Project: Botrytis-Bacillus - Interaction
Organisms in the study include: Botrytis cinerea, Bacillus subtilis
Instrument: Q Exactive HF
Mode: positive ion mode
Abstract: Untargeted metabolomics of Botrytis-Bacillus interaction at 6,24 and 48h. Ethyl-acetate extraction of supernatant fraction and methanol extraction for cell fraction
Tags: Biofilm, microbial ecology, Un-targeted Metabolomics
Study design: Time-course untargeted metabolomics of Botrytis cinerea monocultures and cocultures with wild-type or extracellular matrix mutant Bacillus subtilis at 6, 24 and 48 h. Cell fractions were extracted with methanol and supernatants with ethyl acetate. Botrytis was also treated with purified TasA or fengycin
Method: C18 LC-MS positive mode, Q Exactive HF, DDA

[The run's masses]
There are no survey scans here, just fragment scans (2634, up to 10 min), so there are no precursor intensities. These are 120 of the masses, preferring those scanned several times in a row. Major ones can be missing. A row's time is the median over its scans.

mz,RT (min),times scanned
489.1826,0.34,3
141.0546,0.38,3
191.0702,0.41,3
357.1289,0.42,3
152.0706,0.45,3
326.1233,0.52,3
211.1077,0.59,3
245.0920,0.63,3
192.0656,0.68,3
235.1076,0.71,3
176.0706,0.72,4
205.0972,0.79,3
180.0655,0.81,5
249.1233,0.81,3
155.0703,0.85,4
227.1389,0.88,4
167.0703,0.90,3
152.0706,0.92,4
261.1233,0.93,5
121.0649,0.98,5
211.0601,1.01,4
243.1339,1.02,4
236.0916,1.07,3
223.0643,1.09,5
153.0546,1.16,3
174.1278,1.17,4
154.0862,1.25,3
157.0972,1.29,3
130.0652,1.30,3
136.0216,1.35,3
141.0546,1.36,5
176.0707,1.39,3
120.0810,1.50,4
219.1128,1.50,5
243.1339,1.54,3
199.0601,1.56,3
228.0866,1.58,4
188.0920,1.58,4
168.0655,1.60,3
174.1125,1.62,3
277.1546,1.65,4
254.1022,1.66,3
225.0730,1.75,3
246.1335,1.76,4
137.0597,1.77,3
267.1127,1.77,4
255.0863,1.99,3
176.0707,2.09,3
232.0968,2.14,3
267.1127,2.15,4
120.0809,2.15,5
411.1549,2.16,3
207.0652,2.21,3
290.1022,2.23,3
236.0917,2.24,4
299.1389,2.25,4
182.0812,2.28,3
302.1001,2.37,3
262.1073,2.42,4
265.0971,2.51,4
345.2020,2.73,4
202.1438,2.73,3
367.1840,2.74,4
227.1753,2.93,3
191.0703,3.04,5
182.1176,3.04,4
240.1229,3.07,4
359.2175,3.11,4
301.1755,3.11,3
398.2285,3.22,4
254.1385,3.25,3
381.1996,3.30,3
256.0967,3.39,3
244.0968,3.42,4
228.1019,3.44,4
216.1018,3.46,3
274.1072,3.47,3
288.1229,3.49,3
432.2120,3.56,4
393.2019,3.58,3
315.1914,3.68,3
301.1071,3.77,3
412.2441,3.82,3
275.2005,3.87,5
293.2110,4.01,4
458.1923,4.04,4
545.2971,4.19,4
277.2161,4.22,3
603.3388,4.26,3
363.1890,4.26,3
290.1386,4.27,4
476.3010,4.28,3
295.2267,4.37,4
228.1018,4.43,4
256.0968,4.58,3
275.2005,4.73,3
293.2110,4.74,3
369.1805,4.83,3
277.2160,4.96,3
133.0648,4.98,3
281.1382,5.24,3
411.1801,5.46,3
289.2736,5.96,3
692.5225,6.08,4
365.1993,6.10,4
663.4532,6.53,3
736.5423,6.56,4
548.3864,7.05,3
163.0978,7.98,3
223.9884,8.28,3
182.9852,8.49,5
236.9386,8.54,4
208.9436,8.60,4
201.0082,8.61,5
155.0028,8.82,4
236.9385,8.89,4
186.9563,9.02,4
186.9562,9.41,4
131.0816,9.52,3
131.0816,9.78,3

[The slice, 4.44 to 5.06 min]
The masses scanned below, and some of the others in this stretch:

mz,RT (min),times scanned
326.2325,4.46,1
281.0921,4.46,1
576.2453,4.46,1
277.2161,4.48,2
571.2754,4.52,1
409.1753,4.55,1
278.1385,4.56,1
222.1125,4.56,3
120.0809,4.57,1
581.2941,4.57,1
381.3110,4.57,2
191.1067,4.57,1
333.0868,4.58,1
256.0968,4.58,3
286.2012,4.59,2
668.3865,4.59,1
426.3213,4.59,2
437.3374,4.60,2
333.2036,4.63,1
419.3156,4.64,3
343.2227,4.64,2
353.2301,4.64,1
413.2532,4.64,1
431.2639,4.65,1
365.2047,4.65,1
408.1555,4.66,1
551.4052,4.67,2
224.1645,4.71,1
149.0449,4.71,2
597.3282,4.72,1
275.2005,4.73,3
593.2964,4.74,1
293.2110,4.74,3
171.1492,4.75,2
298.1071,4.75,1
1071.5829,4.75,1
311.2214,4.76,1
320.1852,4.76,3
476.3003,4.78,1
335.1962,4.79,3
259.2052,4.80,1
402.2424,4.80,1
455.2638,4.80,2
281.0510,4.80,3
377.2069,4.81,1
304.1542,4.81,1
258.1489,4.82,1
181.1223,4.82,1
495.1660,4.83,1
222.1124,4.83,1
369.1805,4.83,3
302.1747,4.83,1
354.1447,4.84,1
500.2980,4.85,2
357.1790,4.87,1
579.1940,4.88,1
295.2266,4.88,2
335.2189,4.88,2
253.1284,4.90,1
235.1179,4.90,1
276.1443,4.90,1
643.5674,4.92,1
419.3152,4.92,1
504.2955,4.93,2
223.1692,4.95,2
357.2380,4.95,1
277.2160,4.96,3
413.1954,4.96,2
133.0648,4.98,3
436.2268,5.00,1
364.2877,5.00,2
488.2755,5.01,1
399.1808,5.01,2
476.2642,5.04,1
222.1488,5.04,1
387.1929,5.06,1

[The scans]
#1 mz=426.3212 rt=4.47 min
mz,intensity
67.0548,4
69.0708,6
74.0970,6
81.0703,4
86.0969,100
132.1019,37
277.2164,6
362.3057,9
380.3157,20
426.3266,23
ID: Ion C24H44NO5+, likely [M+H]+ of C24H43NO5; structure open. Class: Carboxylic acids and derivatives.
Peaks:
- 67.0548 C5H7+
- 69.0708 C5H9+
- 74.0970 C4H12N+
- 81.0703 C6H9+
- 86.0969 C5H12N+
- 132.1019 C6H14NO2+
- 277.2164 C18H29O2+
- 362.3057 C23H40NO2+
- 426.3266 C24H44NO5+ (precursor)

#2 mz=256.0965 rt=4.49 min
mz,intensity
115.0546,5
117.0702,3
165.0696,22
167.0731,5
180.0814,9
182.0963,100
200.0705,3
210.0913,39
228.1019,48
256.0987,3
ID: Ion C15H14NO3+, likely [M+H]+ of C15H13NO3; structure open.
Peaks:
- 115.0546 C9H7+
- 165.0696 C13H9+
- 180.0814 C13H10N+
- 182.0963 C13H12N+
- 210.0913 C14H12NO+
- 228.1019 C14H14NO2+
- 256.0987 C15H14NO3+ (precursor)
Candidates for C15H13NO3 [M+H]+, with the chance of each:
- O=Cc1ccc2n1C(Cc1ccccc1)C(=O)OC2 0.31
- none of these 0.69

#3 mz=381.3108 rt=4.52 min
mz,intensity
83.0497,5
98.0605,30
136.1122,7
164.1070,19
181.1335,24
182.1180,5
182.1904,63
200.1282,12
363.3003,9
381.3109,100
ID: Ion C22H41N2O3+, likely [M+H]+ of C22H40N2O3; structure open.
Peaks:
- 83.0497 C5H7O+
- 98.0605 C5H8NO+
- 136.1122 C9H14N+
- 164.1070 C10H14NO+
- 181.1335 C10H17N2O+
- 182.1180 C10H16NO2+
- 182.1904 C12H24N+
- 200.1282 C10H18NO3+
- 381.3109 C22H41N2O3+ (precursor)
Candidates for C22H40N2O3 [M+H]+, with the chance of each:
- CC1(C)CC2(CC(C)(C)N1O)OC1(CCCCCCCCCCC1)NC2=O 0.29
- CC1(C)CC2(CC(C)(CO)N1)OC1(CCCCCCCCCCC1)NC2=O (in silico) 0.04
- none of these 0.67

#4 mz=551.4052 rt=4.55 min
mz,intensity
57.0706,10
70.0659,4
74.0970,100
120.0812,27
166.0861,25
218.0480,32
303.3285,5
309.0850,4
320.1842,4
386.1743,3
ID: Low-mass fragments fit 120.0812 C8H10N+, 74.0970 C4H12N+. Commonly read as 120.0812 (phenylalanine immonium), though other structures fit. No formula scored well. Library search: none.

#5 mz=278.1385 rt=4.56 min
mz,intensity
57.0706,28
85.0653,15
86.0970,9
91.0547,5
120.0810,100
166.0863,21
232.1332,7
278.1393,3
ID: Ion C15H20NO4+, likely [M+H]+ of C15H19NO4; structure open. Class: Carboxylic acids and derivatives.
Peaks:
- 57.0706 C4H9+
- 85.0653 C5H9O+
- 86.0970 C5H12N+
- 91.0547 C7H7+
- 120.0810 C8H10N+
- 166.0863 C9H12NO2+
- 232.1332 C14H18NO2+
- 278.1393 C15H20NO4+ (precursor)
Candidates for C15H19NO4 [M+H]+, with the chance of each:
- CC(C)CC(=O)C(=O)NC(Cc1ccccc1)C(=O)O (in silico) 0.15
- CCC(C)C(=O)C(=O)NC(Cc1ccccc1)C(=O)O (in silico) 0.03
- none of these 0.82

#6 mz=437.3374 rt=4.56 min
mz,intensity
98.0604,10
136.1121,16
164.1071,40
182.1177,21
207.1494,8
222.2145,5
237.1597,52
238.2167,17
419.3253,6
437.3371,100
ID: Ion C25H45N2O4+, likely [M+H]+ of C25H44N2O4; structure open.
Peaks:
- 98.0604 C5H8NO+
- 136.1121 C9H14N+
- 164.1071 C10H14NO+
- 182.1177 C10H16NO2+
- 207.1494 C12H19N2O+
- 237.1597 C13H21N2O2+
- 238.2167 C15H28NO+
- 437.3371 C25H45N2O4+ (precursor)

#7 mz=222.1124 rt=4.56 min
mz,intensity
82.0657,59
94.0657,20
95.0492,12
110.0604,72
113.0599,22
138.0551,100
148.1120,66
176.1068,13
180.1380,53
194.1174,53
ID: Ion C12H16NO3+, likely [M+H]+ of C12H15NO3; structure open.
Peaks:
- 82.0657 C5H8N+
- 94.0657 C6H8N+
- 95.0492 C6H7O+
- 110.0604 C6H8NO+
- 113.0599 C6H9O2+
- 138.0551 C7H8NO2+
- 148.1120 C10H14N+
- 176.1068 C11H14NO+
- 194.1174 C11H16NO2+
Candidates for C12H15NO3 [M+H]+, with the chance of each:
- CCC(C)C1C(=O)OCc2ccc(C=O)n21 0.24
- Cc1ccc(C=O)n1C1C(=O)OC(C)C1C (in silico) 0.03
- none of these 0.73

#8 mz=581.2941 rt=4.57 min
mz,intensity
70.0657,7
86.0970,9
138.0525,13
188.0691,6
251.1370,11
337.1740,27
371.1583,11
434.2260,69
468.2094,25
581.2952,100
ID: Low-mass fragments fit 86.0970 C5H12N+, 70.0657 C4H8N+. No formula scored well. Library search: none.

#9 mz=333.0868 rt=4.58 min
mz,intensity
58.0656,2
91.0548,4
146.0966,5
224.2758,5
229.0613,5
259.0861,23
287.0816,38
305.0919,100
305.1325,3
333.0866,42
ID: Ion C19H13N2O4+, likely [M+H]+ of C19H12N2O4; structure open. Class: Harmala alkaloids.
Peaks:
- 91.0548 C7H7+
- 229.0613 C12H9N2O3+
- 287.0816 C18H11N2O2+
- 305.0919 C18H13N2O3+
- 333.0866 C19H13N2O4+ (precursor)
Candidates for C19H12N2O4 [M+H]+, with the chance of each:
- O=C(O)c1cc2c([nH]c3ccccc32)c(C(=O)c2ccc(O)cc2)n1 (in silico) 0.18
- none of these 0.82

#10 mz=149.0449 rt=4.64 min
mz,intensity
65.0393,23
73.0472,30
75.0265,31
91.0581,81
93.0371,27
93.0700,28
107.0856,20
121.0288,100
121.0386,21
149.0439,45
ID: No formula scored well. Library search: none.

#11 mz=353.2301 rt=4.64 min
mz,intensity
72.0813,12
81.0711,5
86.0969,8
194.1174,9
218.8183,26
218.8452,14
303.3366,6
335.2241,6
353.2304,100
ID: Low-mass fragments fit 86.0969 C5H12N+, 72.0813 C4H10N+. Commonly read as 86.0969 (leucine or isoleucine immonium), though other structures fit. No formula scored well. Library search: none.

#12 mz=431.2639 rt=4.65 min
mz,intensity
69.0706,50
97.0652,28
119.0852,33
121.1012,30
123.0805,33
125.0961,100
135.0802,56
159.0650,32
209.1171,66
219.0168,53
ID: Ion C22H39O8+, likely [M+H]+ of C22H38O8; structure open.
Peaks:
- 69.0706 C5H9+
- 97.0652 C6H9O+
- 119.0852 C9H11+
- 121.1012 C9H13+
- 123.0805 C8H11O+
- 125.0961 C8H13O+
- 135.0802 C9H11O+
- 159.0650 C7H11O4+
- 209.1171 C12H17O3+

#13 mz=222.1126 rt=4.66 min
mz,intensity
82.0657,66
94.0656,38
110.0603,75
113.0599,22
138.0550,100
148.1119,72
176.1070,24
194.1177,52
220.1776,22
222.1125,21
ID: Ion C12H16NO3+, likely [M+H]+ of C12H15NO3; structure open.
Peaks:
- 82.0657 C5H8N+
- 94.0656 C6H8N+
- 110.0603 C6H8NO+
- 113.0599 C6H9O2+
- 138.0550 C7H8NO2+
- 148.1119 C10H14N+
- 176.1070 C11H14NO+
- 194.1177 C11H16NO2+
- 222.1125 C12H16NO3+ (precursor)
Candidates for C12H15NO3 [M+H]+, with the chance of each:
- CCC(C)C1C(=O)OCc2ccc(C=O)n21 0.24
- Cc1ccc(C=O)n1C1C(=O)OC(C)C1C (in silico) 0.03
- none of these 0.73

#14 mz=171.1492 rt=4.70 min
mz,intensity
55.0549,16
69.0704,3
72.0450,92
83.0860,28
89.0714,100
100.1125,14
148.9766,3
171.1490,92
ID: Ion C9H19N2O+, likely [M+H]+ of C9H18N2O; structure open.
Peaks:
- 55.0549 C4H7+
- 72.0450 C3H6NO+
- 83.0860 C6H11+
- 89.0714 C3H9N2O+
- 100.1125 C6H14N+
- 171.1490 C9H19N2O+ (precursor)
Candidates for C9H18N2O [M+H]+, with the chance of each:
- 3-Cyclohexyl-1,1-dimethylurea, CN(C)C(=O)NC1CCCCC1 0.28
- none of these 0.72

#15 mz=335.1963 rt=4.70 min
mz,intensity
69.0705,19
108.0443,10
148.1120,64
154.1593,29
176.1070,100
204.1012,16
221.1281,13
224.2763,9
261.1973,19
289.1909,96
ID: Ion C18H27N2O4+, likely [M+H]+ of C18H26N2O4; structure open. Class: Carboxylic acids and derivatives.
Peaks:
- 69.0705 C5H9+
- 108.0443 C6H6NO+
- 148.1120 C10H14N+
- 154.1593 C10H20N+
- 176.1070 C11H14NO+
- 221.1281 C12H17N2O2+
- 261.1973 C16H25N2O+
- 289.1909 C17H25N2O2+

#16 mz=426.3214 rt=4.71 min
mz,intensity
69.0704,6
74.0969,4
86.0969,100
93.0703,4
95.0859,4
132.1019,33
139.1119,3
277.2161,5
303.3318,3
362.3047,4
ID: Ion C24H44NO5+, likely [M+H]+ of C24H43NO5; structure open. Class: Carboxylic acids and derivatives.
Peaks:
- 69.0704 C5H9+
- 86.0969 C5H12N+
- 132.1019 C6H14NO2+
- 277.2161 C18H29O2+

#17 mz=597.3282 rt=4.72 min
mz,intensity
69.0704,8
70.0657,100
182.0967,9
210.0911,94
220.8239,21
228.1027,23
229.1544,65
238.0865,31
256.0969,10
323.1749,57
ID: Low-mass fragments fit 70.0657 C4H8N+, 69.0704 C5H9+. Commonly read as 70.0657 (proline immonium), though other structures fit. No formula scored well. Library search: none.

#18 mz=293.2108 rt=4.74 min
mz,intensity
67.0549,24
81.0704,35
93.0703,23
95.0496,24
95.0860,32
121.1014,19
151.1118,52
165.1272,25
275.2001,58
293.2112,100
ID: Composition C18H29O3+; not identified further. Class: Fatty Acyls.
Peaks:
- 67.0549 C5H7+
- 81.0704 C6H9+
- 93.0703 C7H9+
- 95.0496 C6H7O+
- 95.0860 C7H11+
- 121.1014 C9H13+
- 151.1118 C10H15O+
- 165.1272 C11H17O+
- 293.2112 C18H29O3+ (precursor)

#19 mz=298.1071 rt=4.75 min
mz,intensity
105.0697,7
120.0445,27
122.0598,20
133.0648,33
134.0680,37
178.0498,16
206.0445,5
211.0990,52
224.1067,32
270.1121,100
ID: Ion C17H16NO4+, likely [M+H]+ of C17H15NO4; structure open.
Peaks:
- 105.0697 C8H9+
- 120.0445 C7H6NO+
- 122.0598 C7H8NO+
- 133.0648 C9H9O+
- 178.0498 C9H8NO3+
- 206.0445 C10H8NO4+
- 211.0990 C14H13NO+•
- 224.1067 C15H14NO+

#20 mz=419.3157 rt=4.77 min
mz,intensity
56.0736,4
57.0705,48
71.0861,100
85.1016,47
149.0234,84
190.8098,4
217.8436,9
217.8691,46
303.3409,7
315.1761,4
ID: Ion C26H43O4+, likely [M+H]+ of C26H42O4; structure open. Class: Benzene and substituted derivatives.
Peaks:
- 57.0705 C4H9+
- 71.0861 C5H11+
- 85.1016 C6H13+
- 149.0234 C8H5O3+

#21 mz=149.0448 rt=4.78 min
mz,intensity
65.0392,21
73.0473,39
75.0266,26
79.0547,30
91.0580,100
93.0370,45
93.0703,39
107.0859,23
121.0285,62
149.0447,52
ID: Low-mass fragments fit 79.0547 C6H7+. No formula scored well. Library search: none.

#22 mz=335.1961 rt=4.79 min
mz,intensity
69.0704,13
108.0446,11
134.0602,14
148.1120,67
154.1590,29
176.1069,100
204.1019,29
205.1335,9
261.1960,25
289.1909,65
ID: Ion C18H27N2O4+, likely [M+H]+ of C18H26N2O4; structure open. Class: Carboxylic acids and derivatives.
Peaks:
- 69.0704 C5H9+
- 108.0446 C6H6NO+
- 134.0602 C8H8NO+
- 148.1120 C10H14N+
- 154.1590 C10H20N+
- 176.1069 C11H14NO+
- 204.1019 C12H14NO2+
- 205.1335 C12H17N2O+
- 261.1960 C16H25N2O+
- 289.1909 C17H25N2O2+

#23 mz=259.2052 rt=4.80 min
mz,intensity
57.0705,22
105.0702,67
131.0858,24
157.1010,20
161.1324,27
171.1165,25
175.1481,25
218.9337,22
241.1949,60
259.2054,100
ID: Level 4: C18H27O+.
Peaks:
- 57.0705 C4H9+
- 105.0702 C8H9+
- 131.0858 C10H11+
- 157.1010 C12H13+
- 161.1324 C12H17+
- 171.1165 C13H15+
- 175.1481 C13H19+
- 241.1949 C18H25+
- 259.2054 C18H27O+ (precursor)

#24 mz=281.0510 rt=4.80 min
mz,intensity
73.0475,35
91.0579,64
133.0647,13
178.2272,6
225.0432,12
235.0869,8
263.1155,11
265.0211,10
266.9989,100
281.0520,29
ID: Likely siloxane background ion.

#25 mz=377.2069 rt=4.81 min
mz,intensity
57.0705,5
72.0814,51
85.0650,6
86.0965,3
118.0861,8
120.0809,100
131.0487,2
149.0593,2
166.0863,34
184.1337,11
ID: Ion C20H29N2O5+, likely [M+H]+ of C20H28N2O5; structure open. Class: Carboxylic acids and derivatives.
Peaks:
- 57.0705 C4H9+
- 72.0814 C4H10N+
- 85.0650 C5H9O+
- 118.0861 C5H12NO2+
- 120.0809 C8H10N+
- 166.0863 C9H12NO2+
- 184.1337 C10H18NO2+

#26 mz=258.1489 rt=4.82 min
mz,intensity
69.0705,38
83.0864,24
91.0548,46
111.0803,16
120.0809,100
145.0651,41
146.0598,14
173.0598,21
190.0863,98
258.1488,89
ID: Composition C16H20NO2+; not identified further.
Peaks:
- 69.0705 C5H9+
- 83.0864 C6H11+
- 91.0548 C7H7+
- 111.0803 C7H11O+
- 120.0809 C8H10N+
- 145.0651 C10H9O+
- 146.0598 C9H8NO+
- 173.0598 C11H9O2+
- 190.0863 C11H12NO2+
- 258.1488 C16H20NO2+ (precursor)

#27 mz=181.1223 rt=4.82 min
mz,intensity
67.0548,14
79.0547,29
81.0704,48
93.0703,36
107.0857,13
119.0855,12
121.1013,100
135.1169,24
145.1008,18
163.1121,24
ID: Ion C11H17O2+, likely [M+H]+ of C11H16O2; structure open.
Peaks:
- 67.0548 C5H7+
- 79.0547 C6H7+
- 81.0704 C6H9+
- 93.0703 C7H9+
- 107.0857 C8H11+
- 119.0855 C9H11+
- 121.1013 C9H13+
- 135.1169 C10H15+
- 145.1008 C11H13+
- 163.1121 C11H15O+

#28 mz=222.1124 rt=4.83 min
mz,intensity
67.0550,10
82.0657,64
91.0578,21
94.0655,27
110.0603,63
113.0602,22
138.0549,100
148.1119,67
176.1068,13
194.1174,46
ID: Ion C12H16NO3+, likely [M+H]+ of C12H15NO3; structure open.
Peaks:
- 67.0550 C5H7+
- 82.0657 C5H8N+
- 94.0655 C6H8N+
- 110.0603 C6H8NO+
- 113.0602 C6H9O2+
- 138.0549 C7H8NO2+
- 148.1119 C10H14N+
- 176.1068 C11H14NO+
- 194.1174 C11H16NO2+
Candidates for C12H15NO3 [M+H]+, with the chance of each:
- CCC(C)C1C(=O)OCc2ccc(C=O)n21 0.24
- Cc1ccc(C=O)n1C1C(=O)OC(C)C1C (in silico) 0.03
- none of these 0.73

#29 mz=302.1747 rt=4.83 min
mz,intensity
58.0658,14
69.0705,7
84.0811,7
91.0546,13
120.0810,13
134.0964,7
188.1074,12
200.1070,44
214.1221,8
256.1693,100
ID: Ion C18H24NO3+, likely [M+H]+ of C18H23NO3; structure open.

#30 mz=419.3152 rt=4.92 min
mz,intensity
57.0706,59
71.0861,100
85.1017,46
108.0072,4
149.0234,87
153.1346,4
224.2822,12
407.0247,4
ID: Ion C26H43O4+, likely [M+H]+ of C26H42O4; structure open. Class: Benzene and substituted derivatives.
Peaks:
- 57.0706 C4H9+
- 71.0861 C5H11+
- 85.1017 C6H13+
- 149.0234 C8H5O3+

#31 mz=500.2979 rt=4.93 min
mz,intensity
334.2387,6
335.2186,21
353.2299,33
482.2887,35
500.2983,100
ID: Ion C27H43NNaO6+, likely [M+Na]+ of C27H43NO6; structure open. Class: Carboxylic acids and derivatives. A better scan would help confirm this.
Peaks:
- 334.2387 C20H32NO3+
- 353.2299 C18H34NaO5+
- 482.2887 C27H41NNaO5+
- 500.2983 C27H43NNaO6+ (precursor)

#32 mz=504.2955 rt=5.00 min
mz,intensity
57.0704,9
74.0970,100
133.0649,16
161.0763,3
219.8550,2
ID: Ion formula probably C28H42NO7+. A better scan would help confirm this.
Peaks:
- 57.0704 C4H9+
- 74.0970 C4H12N+
- 133.0649 C9H9O+

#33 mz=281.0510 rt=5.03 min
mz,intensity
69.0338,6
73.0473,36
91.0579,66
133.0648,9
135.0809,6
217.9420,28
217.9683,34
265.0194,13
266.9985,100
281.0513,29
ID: Likely siloxane background ion.

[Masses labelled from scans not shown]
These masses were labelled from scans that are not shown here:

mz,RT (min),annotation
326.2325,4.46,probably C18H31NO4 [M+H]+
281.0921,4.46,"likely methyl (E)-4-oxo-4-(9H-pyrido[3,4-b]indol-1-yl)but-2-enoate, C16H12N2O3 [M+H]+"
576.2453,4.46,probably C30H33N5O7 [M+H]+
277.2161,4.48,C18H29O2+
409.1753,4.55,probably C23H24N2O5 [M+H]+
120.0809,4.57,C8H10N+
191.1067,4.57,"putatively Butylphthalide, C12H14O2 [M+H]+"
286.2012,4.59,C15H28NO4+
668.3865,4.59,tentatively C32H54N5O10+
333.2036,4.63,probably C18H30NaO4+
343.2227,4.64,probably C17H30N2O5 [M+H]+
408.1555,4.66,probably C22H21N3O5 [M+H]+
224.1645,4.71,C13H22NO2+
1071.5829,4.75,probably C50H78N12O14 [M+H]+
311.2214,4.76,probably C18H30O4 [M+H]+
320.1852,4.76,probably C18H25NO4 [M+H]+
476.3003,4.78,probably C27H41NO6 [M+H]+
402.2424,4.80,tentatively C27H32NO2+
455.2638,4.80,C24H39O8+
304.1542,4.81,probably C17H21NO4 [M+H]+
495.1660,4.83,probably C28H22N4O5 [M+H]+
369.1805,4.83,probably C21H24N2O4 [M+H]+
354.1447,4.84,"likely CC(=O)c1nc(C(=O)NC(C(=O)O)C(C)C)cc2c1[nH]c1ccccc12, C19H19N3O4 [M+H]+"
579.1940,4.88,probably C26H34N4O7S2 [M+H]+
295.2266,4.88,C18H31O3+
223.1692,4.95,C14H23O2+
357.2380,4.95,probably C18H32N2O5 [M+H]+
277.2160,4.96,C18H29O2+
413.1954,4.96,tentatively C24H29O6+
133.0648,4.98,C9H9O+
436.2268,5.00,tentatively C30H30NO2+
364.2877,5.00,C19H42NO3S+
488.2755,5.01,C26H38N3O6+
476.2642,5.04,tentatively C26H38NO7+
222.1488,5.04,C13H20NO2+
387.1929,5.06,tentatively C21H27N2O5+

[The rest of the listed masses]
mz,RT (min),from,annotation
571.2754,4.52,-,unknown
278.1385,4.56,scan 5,probably C15H19NO4 [M+H]+
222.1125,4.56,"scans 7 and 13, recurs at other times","probably C12H15NO3 [M+H]+ (perhaps background, or a peak's tail)"
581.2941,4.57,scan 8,unknown
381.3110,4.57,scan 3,probably C22H40N2O3 [M+H]+
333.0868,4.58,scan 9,probably C19H12N2O4 [M+H]+
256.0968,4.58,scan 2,probably C15H13NO3 [M+H]+
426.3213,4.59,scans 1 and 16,probably C24H43NO5 [M+H]+
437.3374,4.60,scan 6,probably C25H44N2O4 [M+H]+
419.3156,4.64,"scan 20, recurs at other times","probably C26H42O4 [M+H]+ (perhaps background, or a peak's tail)"
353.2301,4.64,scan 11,unknown
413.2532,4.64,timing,probably [M+H-H2O]+ of the molecule that gives 431.2639 (C22H38O8)
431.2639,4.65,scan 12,probably C22H38O8 [M+H]+
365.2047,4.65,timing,probably [M+Na]+ of the molecule that gives 343.2227 (C17H30N2O5)
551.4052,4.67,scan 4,unknown
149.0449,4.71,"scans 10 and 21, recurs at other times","unknown (perhaps background, or a peak's tail)"
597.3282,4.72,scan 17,unknown
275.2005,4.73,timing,probably [M+H-2H2O]+ of the molecule that gives 311.2214 (C18H30O4)
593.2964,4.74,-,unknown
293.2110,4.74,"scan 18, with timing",probably [M+H-H2O]+ of the molecule that gives 311.2214 (C18H30O4)
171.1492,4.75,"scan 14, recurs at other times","probably C9H18N2O [M+H]+ (perhaps background, or a peak's tail)"
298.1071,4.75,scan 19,probably C17H15NO4 [M+H]+
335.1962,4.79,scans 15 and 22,probably C18H26N2O4 [M+H]+
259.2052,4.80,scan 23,C18H27O+
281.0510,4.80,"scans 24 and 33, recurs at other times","probably a siloxane background ion (perhaps background, or a peak's tail)"
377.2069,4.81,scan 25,probably C20H28N2O5 [M+H]+
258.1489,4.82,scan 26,C16H20NO2+
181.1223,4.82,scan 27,probably C11H16O2 [M+H]+
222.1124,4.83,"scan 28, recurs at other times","probably C12H15NO3 [M+H]+ (perhaps background, or a peak's tail)"
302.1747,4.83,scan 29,probably C18H23NO3 [M+H]+
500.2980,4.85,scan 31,probably C27H43NO6 [M+Na]+
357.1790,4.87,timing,probably [M+Na]+ of the molecule that gives 335.1962 (C18H26N2O4)
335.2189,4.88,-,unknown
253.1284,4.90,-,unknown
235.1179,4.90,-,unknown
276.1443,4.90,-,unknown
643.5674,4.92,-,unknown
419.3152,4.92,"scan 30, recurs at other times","probably C26H42O4 [M+H]+ (perhaps background, or a peak's tail)"
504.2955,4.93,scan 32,tentatively C28H42NO7+
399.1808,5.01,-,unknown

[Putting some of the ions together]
- At 4.64 min, 2 masses probably come from one molecule, C17H30N2O5: 343.2227 [M+H]+ and 365.2047 [M+Na]+.
- At 4.65 min, 2 masses probably come from one molecule, C22H38O8: 431.2639 [M+H]+ and 413.2532 [M+H-H2O]+.
- At 4.76 min, 3 masses probably come from one molecule, C18H30O4: 311.2214 [M+H]+, 293.2110 [M+H-H2O]+ and 275.2005 [M+H-2H2O]+.
- At 4.79 min, 2 masses probably come from one molecule, C18H26N2O4: 335.1962 [M+H]+ and 357.1790 [M+Na]+.